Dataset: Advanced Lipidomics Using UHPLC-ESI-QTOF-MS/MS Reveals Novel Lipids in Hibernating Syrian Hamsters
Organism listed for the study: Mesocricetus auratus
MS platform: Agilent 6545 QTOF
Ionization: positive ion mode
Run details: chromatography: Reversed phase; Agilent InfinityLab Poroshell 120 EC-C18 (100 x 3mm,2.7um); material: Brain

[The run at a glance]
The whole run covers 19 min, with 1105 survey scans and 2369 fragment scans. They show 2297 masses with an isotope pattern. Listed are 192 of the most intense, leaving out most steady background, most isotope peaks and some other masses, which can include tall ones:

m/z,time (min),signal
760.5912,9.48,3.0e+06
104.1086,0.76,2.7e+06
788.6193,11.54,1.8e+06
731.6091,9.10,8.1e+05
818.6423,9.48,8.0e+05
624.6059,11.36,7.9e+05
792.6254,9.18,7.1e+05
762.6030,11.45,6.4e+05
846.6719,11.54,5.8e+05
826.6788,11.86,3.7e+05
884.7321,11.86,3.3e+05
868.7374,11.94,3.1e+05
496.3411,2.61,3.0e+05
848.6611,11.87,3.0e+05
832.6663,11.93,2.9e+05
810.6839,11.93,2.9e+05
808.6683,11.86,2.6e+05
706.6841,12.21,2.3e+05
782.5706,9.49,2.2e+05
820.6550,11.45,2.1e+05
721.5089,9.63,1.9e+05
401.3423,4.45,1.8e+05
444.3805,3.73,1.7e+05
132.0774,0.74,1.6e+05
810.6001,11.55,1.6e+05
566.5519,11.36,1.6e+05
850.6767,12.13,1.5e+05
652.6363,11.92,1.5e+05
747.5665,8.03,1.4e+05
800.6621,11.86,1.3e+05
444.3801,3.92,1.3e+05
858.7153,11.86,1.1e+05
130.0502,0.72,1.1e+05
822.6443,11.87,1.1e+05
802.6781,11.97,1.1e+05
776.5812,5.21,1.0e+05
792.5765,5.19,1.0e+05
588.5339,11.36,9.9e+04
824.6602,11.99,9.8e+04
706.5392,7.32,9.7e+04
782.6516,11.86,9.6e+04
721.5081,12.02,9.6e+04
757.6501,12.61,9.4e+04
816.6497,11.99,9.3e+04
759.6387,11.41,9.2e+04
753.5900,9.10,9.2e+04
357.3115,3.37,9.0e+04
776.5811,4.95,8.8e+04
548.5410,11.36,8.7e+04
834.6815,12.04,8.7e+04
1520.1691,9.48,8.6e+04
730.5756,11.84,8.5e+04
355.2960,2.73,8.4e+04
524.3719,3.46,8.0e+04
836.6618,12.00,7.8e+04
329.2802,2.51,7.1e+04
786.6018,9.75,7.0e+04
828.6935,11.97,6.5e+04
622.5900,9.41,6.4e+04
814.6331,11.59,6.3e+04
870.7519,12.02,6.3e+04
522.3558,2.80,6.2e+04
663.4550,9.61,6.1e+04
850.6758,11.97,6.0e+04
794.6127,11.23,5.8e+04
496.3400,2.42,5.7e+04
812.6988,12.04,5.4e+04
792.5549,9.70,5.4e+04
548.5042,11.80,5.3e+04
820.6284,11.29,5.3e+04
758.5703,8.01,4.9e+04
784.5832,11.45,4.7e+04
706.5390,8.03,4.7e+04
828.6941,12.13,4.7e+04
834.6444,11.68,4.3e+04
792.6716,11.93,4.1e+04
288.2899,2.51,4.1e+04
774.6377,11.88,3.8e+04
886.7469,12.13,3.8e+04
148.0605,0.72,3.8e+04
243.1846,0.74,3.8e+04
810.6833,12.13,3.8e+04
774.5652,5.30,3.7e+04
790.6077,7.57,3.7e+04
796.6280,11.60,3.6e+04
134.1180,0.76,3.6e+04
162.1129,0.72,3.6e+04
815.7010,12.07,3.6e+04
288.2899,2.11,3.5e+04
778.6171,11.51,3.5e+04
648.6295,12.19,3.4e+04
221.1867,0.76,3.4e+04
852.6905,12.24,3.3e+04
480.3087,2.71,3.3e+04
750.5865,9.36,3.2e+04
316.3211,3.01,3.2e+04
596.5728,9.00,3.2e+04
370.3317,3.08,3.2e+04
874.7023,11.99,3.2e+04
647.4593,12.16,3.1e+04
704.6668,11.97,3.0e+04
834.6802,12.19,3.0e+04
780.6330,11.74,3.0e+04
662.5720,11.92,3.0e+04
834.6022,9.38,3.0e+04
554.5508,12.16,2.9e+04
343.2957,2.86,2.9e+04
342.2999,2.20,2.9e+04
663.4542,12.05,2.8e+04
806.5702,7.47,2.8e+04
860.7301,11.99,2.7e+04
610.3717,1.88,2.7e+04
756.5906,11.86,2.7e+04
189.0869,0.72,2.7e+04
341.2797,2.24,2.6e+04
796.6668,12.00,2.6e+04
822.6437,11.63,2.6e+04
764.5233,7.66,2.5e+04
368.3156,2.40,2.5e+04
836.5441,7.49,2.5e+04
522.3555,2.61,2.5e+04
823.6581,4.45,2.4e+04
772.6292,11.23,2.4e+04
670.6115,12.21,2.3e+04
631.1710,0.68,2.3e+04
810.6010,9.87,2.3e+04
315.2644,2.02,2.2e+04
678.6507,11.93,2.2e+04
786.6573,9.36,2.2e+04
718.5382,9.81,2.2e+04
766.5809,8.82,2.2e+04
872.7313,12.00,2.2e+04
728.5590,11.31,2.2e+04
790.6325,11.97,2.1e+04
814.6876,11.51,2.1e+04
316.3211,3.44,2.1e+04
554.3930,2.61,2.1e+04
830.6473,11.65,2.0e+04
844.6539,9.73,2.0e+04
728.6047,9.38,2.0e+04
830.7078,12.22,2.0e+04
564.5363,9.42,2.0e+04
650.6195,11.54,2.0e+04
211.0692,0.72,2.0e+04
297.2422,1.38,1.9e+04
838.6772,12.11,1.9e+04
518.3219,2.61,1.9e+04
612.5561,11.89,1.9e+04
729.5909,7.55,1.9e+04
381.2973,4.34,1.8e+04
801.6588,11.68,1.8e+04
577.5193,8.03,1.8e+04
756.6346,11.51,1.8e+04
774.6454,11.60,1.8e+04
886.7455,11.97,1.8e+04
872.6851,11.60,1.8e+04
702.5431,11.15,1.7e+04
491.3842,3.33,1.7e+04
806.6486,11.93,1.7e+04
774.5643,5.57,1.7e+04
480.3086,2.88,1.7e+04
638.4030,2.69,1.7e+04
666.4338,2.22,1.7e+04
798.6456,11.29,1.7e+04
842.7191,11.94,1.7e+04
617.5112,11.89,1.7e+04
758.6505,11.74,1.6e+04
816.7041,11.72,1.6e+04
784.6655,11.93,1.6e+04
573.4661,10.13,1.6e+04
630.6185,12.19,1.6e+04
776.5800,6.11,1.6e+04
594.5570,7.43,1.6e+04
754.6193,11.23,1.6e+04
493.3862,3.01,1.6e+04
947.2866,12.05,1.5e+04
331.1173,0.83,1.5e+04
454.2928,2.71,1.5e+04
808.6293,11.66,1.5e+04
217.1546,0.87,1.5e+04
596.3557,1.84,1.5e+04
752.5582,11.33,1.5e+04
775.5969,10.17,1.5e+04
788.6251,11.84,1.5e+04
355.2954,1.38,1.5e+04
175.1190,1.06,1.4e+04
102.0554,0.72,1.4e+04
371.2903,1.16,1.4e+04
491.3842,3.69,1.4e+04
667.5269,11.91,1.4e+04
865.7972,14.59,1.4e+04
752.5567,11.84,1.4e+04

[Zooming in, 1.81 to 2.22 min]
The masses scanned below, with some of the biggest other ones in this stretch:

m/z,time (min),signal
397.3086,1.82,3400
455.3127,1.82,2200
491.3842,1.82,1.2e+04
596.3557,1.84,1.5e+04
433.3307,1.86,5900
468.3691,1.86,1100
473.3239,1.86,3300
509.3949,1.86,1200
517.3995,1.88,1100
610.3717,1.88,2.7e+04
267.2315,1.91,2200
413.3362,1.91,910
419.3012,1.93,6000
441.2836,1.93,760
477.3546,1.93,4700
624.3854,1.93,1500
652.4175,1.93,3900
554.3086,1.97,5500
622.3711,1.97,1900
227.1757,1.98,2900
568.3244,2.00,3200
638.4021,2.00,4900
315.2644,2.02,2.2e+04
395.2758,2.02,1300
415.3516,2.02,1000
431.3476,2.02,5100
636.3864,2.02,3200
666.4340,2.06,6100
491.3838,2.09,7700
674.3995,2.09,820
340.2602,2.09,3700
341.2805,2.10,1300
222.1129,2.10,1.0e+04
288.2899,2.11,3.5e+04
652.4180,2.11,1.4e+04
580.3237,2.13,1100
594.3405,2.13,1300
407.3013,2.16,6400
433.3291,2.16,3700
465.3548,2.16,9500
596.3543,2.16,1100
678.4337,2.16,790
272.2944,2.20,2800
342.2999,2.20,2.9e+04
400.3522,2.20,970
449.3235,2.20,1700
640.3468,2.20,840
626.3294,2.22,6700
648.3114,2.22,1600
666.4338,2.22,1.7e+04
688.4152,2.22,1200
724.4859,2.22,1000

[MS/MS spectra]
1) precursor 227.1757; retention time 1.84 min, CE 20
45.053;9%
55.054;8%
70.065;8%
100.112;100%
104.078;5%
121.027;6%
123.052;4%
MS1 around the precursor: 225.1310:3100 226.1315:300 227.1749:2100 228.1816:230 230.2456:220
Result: Ion formula C12H23N2O2+; adduct and structure open. (p = 0.99).
Ranked candidates for C12H22N2O2 [M+H]+:
1,8-diazacyclotetradecane-2,7-dione, O=C1CCCCC(=O)NCCCCCCN1, p=0.27
not listed, p=0.73
Assigned peaks:
55.054 C4H7+
70.065 C4H8N+
100.112 C6H14N+

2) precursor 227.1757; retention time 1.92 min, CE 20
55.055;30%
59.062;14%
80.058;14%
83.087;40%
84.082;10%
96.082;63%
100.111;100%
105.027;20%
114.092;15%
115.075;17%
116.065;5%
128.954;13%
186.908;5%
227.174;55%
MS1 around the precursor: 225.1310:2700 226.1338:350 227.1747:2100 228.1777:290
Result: Ion formula C12H23N2O2+; adduct and structure open. A better scan would help confirm this. (p = 0.97).
Assigned peaks:
96.082 C6H10N+
100.111 C6H14N+
115.075 C6H11O2+
227.174 precursor

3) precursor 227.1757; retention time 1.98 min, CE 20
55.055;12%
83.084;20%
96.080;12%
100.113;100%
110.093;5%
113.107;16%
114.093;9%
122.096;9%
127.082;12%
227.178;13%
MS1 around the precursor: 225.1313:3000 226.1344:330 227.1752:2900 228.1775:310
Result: Ion formula C12H23N2O2+; adduct and structure open. A better scan would help confirm this. (p = 0.97).
Ranked candidates for C12H22N2O2 [M+H]+:
1,8-diazacyclotetradecane-2,7-dione, O=C1CCCCC(=O)NCCCCCCN1, p=0.42
not listed, p=0.58
Assigned peaks:
96.080 C6H10N+
100.113 C6H14N+
113.107 C6H13N2+
122.096 C8H12N+

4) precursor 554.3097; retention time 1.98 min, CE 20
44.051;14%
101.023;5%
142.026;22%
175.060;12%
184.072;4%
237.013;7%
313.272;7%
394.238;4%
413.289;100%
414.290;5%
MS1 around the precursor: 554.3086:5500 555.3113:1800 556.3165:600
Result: Likely the lipid PE 20:1;O2 (C25H48NO10P, [M+H]+). (p = 0.75).
Assigned peaks:
101.023 C4H5O3+
142.026 C2H9NO4P+
175.060 C7H11O5+
413.289 C23H41O6+

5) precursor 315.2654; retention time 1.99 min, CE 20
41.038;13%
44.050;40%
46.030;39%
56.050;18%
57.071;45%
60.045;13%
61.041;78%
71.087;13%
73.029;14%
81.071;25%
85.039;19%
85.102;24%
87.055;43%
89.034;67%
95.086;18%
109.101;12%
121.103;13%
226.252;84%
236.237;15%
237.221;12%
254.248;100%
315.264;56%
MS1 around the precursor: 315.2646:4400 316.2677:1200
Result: Likely formula C17H34N2O3 ([M+H]+, ion C17H35N2O3+). (p = 0.74).
Assigned peaks:
41.038 C3H5+
44.050 C2H6N+
46.030 CH4NO+
56.050 C3H6N+
57.071 C4H9+
60.045 C2H6NO+
73.029 C3H5O2+
81.071 C6H9+
85.039 C3H5N2O+
85.102 C6H13+
87.055 C3H7N2O+
89.034 C2H5N2O2+
95.086 C7H11+
109.101 C8H13+
226.252 C15H32N+ loss of C2H3NO3
236.237 C16H30N+ loss of CH5NO3
237.221 C16H29O+ loss of CH6N2O2
254.248 C16H32NO+ loss of CH3NO2
315.264 precursor

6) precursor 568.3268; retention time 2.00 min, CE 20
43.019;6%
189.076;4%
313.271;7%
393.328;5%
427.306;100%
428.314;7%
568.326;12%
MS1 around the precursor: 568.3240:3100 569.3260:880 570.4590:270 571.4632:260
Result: Best ion formula, uncertain: C26H51NO10P+. (p = 0.82). Likely class: Glycerophospholipids.
Assigned peaks:
189.076 C8H13O5+
427.306 C24H43O6+
428.314 C20H47NO6P+
568.326 precursor

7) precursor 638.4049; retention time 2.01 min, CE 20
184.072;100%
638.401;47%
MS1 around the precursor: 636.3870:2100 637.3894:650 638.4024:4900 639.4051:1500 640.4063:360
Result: Tentatively the lipid PC 23:1;O2 (C31H60NO10P, [M+H]+). (p = 0.83).
Assigned peaks:
184.072 C5H15NO4P+
638.401 precursor

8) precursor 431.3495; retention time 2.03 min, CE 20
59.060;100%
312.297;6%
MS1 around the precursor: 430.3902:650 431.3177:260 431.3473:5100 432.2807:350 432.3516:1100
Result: Low-mass fragments fit 59.060 C2H7N2+. Candidate ion formulas, none certain: C23H47N2O5+, score 0.15.

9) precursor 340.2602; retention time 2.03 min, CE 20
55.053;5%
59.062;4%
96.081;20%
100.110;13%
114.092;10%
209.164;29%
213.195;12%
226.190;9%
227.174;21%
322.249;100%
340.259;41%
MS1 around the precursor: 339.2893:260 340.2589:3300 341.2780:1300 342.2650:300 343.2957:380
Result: Tentatively O=C1CCCCCNC(=O)CCCCCNC(=O)CCCCCN1 or a related isomer (C18H33N3O3, [M+H]+). (p = 0.50).
Ranked candidates for C18H33N3O3 [M+H]+:
O=C1CCCCCNC(=O)CCCCCNC(=O)CCCCCN1, p=0.42
not listed, p=0.58
Assigned peaks:
96.081 C6H10N+
114.092 C6H12NO+
209.164 C12H21N2O+
213.195 C12H25N2O+
322.249 C18H32N3O2+ loss of H2O
340.259 precursor

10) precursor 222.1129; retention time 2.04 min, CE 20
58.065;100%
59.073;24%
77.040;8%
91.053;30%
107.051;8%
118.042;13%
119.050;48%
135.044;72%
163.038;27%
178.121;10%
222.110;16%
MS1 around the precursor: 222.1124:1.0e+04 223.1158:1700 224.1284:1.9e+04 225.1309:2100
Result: Ion formula C12H16NO3+; adduct and structure open. (p = 1.00).
Assigned peaks:
58.065 C3H8N+
91.053 C7H7+
119.050 C8H7O+
135.044 C8H7O2+ loss of C4H9NO
163.038 C9H7O3+ loss of C3H9N
222.110 precursor

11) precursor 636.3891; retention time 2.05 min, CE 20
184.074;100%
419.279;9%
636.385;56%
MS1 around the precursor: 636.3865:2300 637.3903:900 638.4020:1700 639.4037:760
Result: Best ion formula, uncertain: C31H59NO10P+.
Assigned peaks:
184.074 C5H15NO4P+
636.385 precursor

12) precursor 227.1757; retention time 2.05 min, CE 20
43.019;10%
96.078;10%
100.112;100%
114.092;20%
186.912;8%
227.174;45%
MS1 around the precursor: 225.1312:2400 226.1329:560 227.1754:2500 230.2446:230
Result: Ion formula C12H23N2O2+; adduct and structure open. A better scan would help confirm this. (p = 0.97).
Ranked candidates for C12H22N2O2 [M+H]+:
1,8-diazacyclotetradecane-2,7-dione, O=C1CCCCC(=O)NCCCCCCN1, p=0.42
not listed, p=0.58
Assigned peaks:
100.112 C6H14N+
227.174 precursor

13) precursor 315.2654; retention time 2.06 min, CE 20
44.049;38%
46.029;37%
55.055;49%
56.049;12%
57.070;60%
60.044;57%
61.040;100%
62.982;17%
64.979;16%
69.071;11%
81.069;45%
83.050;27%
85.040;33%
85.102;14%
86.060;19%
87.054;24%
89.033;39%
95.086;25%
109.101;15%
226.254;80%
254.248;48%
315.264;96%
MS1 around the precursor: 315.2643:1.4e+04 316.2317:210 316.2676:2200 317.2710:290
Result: Likely formula C17H34N2O3 ([M+H]+, ion C17H35N2O3+). (p = 0.72).
Assigned peaks:
44.049 C2H6N+
46.029 CH4NO+
56.049 C3H6N+
57.070 C4H9+
60.044 C2H6NO+
69.071 C5H9+
81.069 C6H9+
83.050 C5H7O+
85.040 C3H5N2O+
86.060 C4H8NO+
95.086 C7H11+
109.101 C8H13+
226.254 C15H32N+ loss of C2H3NO3
254.248 C16H32NO+ loss of CH3NO2
315.264 precursor

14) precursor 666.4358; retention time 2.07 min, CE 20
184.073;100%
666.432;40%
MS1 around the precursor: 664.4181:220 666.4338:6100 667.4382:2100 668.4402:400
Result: Best ion formula, uncertain: C33H65NO10P+. (p = 0.80). Likely class: Glycerophospholipids.
Assigned peaks:
184.073 C5H15NO4P+
666.432 precursor

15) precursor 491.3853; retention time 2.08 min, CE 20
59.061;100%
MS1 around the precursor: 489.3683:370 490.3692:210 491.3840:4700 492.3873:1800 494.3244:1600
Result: Low-mass fragments fit 59.061 C2H7N2+. Candidate ion formulas, none certain: C29H51N2O4+, score 0.75.

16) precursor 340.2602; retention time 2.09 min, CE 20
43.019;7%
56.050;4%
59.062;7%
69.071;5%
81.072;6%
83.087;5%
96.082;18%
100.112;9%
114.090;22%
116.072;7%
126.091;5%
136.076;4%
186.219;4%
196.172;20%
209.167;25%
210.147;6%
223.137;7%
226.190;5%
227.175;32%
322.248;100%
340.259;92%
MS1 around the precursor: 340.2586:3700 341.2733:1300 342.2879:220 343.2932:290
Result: Likely O=C1CCCCCNC(=O)CCCCCNC(=O)CCCCCN1 (C18H33N3O3, [M+H]+). A better scan would help confirm this. (p = 0.71).
Ranked candidates for C18H33N3O3 [M+H]+:
O=C1CCCCCNC(=O)CCCCCNC(=O)CCCCCN1, p=0.71
not listed, p=0.29
Assigned peaks:
56.050 C3H6N+
69.071 C5H9+
96.082 C6H10N+
100.112 C6H14N+
126.091 C7H12NO+
136.076 C8H10NO+
226.190 C12H24N3O+
227.175 C12H23N2O2+
322.248 C18H32N3O2+ loss of H2O
340.259 precursor

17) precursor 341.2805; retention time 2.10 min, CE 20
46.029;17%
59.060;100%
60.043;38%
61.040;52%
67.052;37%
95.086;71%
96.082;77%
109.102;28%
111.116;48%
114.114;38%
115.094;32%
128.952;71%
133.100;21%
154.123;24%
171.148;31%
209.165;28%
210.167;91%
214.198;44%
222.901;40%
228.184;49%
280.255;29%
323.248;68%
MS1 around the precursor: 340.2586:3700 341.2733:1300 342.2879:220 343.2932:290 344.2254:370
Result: Likely formula C19H36N2O3 ([M+H]+, ion C19H37N2O3+).

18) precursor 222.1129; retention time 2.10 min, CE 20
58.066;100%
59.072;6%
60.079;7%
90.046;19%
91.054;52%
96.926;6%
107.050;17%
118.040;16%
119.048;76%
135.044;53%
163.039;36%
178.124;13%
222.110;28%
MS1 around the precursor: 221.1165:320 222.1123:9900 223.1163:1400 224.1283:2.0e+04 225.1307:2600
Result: Ion formula C12H16NO3+; adduct and structure open. (p = 1.00).
Assigned peaks:
58.066 C3H8N+
90.046 C7H6+•
91.054 C7H7+
107.050 C7H7O+
119.048 C8H7O+
135.044 C8H7O2+ loss of C4H9NO
163.039 C9H7O3+ loss of C3H9N
222.110 precursor

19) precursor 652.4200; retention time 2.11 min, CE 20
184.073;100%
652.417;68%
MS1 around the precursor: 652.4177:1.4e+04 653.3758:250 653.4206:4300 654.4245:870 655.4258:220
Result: Ion formula C32H63NO10P+; adduct and structure open. (p = 0.99). Likely class: Glycerophospholipids.
Assigned peaks:
184.073 C5H15NO4P+
652.417 precursor

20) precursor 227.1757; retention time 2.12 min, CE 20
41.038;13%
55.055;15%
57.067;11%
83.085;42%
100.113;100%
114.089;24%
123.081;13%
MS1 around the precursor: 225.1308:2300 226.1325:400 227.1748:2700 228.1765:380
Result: Ion formula C12H23N2O2+; adduct and structure open. (p = 0.99).
Ranked candidates for C12H22N2O2 [M+H]+:
1,8-diazacyclotetradecane-2,7-dione, O=C1CCCCC(=O)NCCCCCCN1, p=0.27
not listed, p=0.73
Assigned peaks:
41.038 C3H5+
55.055 C4H7+
83.085 C6H11+
100.113 C6H14N+
123.081 C8H11O+

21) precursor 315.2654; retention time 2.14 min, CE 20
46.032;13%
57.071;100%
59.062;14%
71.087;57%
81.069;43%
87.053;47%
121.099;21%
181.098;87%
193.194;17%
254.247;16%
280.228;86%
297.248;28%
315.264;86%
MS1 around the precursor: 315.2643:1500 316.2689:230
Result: Ion formula C17H35N2O3+; adduct and structure open. A better scan would help confirm this.

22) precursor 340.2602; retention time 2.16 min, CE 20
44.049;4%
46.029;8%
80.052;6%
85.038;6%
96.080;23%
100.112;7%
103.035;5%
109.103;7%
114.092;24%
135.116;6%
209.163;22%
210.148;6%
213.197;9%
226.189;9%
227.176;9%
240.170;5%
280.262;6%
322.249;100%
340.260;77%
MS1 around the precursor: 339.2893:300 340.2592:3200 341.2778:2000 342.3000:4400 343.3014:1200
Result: Likely formula C18H33N3O3 ([M+H]+, ion C18H34N3O3+). (p = 0.80).
Ranked candidates for C18H33N3O3 [M+H]+:
O=C1CCCCCNC(=O)CCCCCNC(=O)CCCCCN1, p=0.20
O=C1CCCCCNC(=O)CCCCC(=O)NCCCCCCN1 (in silico), p=0.15
not listed, p=0.65
Assigned peaks:
44.049 C2H6N+
46.029 CH4NO+
96.080 C6H10N+
100.112 C6H14N+
114.092 C6H12NO+
135.116 C10H15+
210.148 C12H20NO2+
213.197 C12H25N2O+
227.176 C12H23N2O2+
240.170 C12H22N3O2+
322.249 C18H32N3O2+ loss of H2O
340.260 precursor

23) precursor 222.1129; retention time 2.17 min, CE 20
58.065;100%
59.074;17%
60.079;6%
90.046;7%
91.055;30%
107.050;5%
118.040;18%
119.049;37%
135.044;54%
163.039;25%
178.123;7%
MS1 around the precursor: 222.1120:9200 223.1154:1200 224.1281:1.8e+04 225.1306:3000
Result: Ion formula C12H16NO3+; adduct and structure open. (p = 1.00).
Assigned peaks:
58.065 C3H8N+
91.055 C7H7+
107.050 C7H7O+
119.049 C8H7O+
135.044 C8H7O2+ loss of C4H9NO
163.039 C9H7O3+ loss of C3H9N
178.123 C11H16NO+ loss of CO2

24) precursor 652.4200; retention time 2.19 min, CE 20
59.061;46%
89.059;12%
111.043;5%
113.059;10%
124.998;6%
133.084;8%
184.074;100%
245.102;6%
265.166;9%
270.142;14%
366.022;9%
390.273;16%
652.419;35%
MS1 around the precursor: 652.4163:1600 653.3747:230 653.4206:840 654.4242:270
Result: Ion formula C32H63NO10P+; adduct and structure open. (p = 0.97). Likely class: Glycerophospholipids. A better scan would help confirm this.
Assigned peaks:
89.059 C4H9O2+
113.059 C6H9O2+
184.074 C5H15NO4P+
245.102 C11H17O6+
652.419 precursor

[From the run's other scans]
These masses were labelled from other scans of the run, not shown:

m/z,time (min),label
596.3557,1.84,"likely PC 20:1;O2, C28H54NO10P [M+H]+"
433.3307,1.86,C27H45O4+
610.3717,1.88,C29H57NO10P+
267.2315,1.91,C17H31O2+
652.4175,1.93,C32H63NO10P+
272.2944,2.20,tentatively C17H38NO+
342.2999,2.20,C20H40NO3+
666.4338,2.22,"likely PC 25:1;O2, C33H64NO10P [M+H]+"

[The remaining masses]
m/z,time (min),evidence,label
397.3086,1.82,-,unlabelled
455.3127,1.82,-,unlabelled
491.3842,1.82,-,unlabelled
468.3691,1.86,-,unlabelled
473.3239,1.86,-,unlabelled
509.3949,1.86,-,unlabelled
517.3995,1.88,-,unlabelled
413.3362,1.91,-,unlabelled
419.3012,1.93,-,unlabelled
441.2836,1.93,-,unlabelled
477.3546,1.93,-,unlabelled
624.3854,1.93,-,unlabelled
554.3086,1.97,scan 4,"likely PE 20:1;O2, C25H48NO10P [M+H]+"
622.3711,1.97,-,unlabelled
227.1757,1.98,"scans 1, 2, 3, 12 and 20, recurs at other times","C12H23N2O2+ (perhaps background, or a peak's tail)"
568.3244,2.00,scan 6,tentatively C26H51NO10P+
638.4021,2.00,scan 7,"tentatively PC 23:1;O2, C31H60NO10P [M+H]+"
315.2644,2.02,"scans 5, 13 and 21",probably C17H34N2O3 [M+H]+
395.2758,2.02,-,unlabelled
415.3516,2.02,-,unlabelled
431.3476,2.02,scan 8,unlabelled
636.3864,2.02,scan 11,tentatively C31H59NO10P+
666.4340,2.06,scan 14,tentatively C33H65NO10P+
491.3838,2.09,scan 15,unlabelled
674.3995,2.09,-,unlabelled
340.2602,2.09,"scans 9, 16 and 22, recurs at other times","likely O=C1CCCCCNC(=O)CCCCCNC(=O)CCCCCN1, C18H33N3O3 [M+H]+, usually a lab contaminant (perhaps background, or a peak's tail)"
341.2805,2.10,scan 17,probably C19H36N2O3 [M+H]+
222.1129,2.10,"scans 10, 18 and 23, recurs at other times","C12H16NO3+ (perhaps background, or a peak's tail)"
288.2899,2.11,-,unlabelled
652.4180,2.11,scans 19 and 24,C32H63NO10P+
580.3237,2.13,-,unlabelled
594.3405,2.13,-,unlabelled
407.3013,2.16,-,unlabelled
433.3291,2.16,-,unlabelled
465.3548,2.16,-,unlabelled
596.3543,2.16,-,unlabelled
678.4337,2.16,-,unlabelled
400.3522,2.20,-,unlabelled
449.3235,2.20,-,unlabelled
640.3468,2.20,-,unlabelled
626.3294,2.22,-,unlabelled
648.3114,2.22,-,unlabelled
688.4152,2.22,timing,probably [M+Na]+ of the molecule that gives 666.4338 (likely PC 25:1;O2)
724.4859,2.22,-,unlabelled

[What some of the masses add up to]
- At 2.22 min, 2 masses probably come from one molecule, likely PC 25:1;O2 (C33H64NO10P): 666.4338 [M+H]+ and 688.4152 [M+Na]+.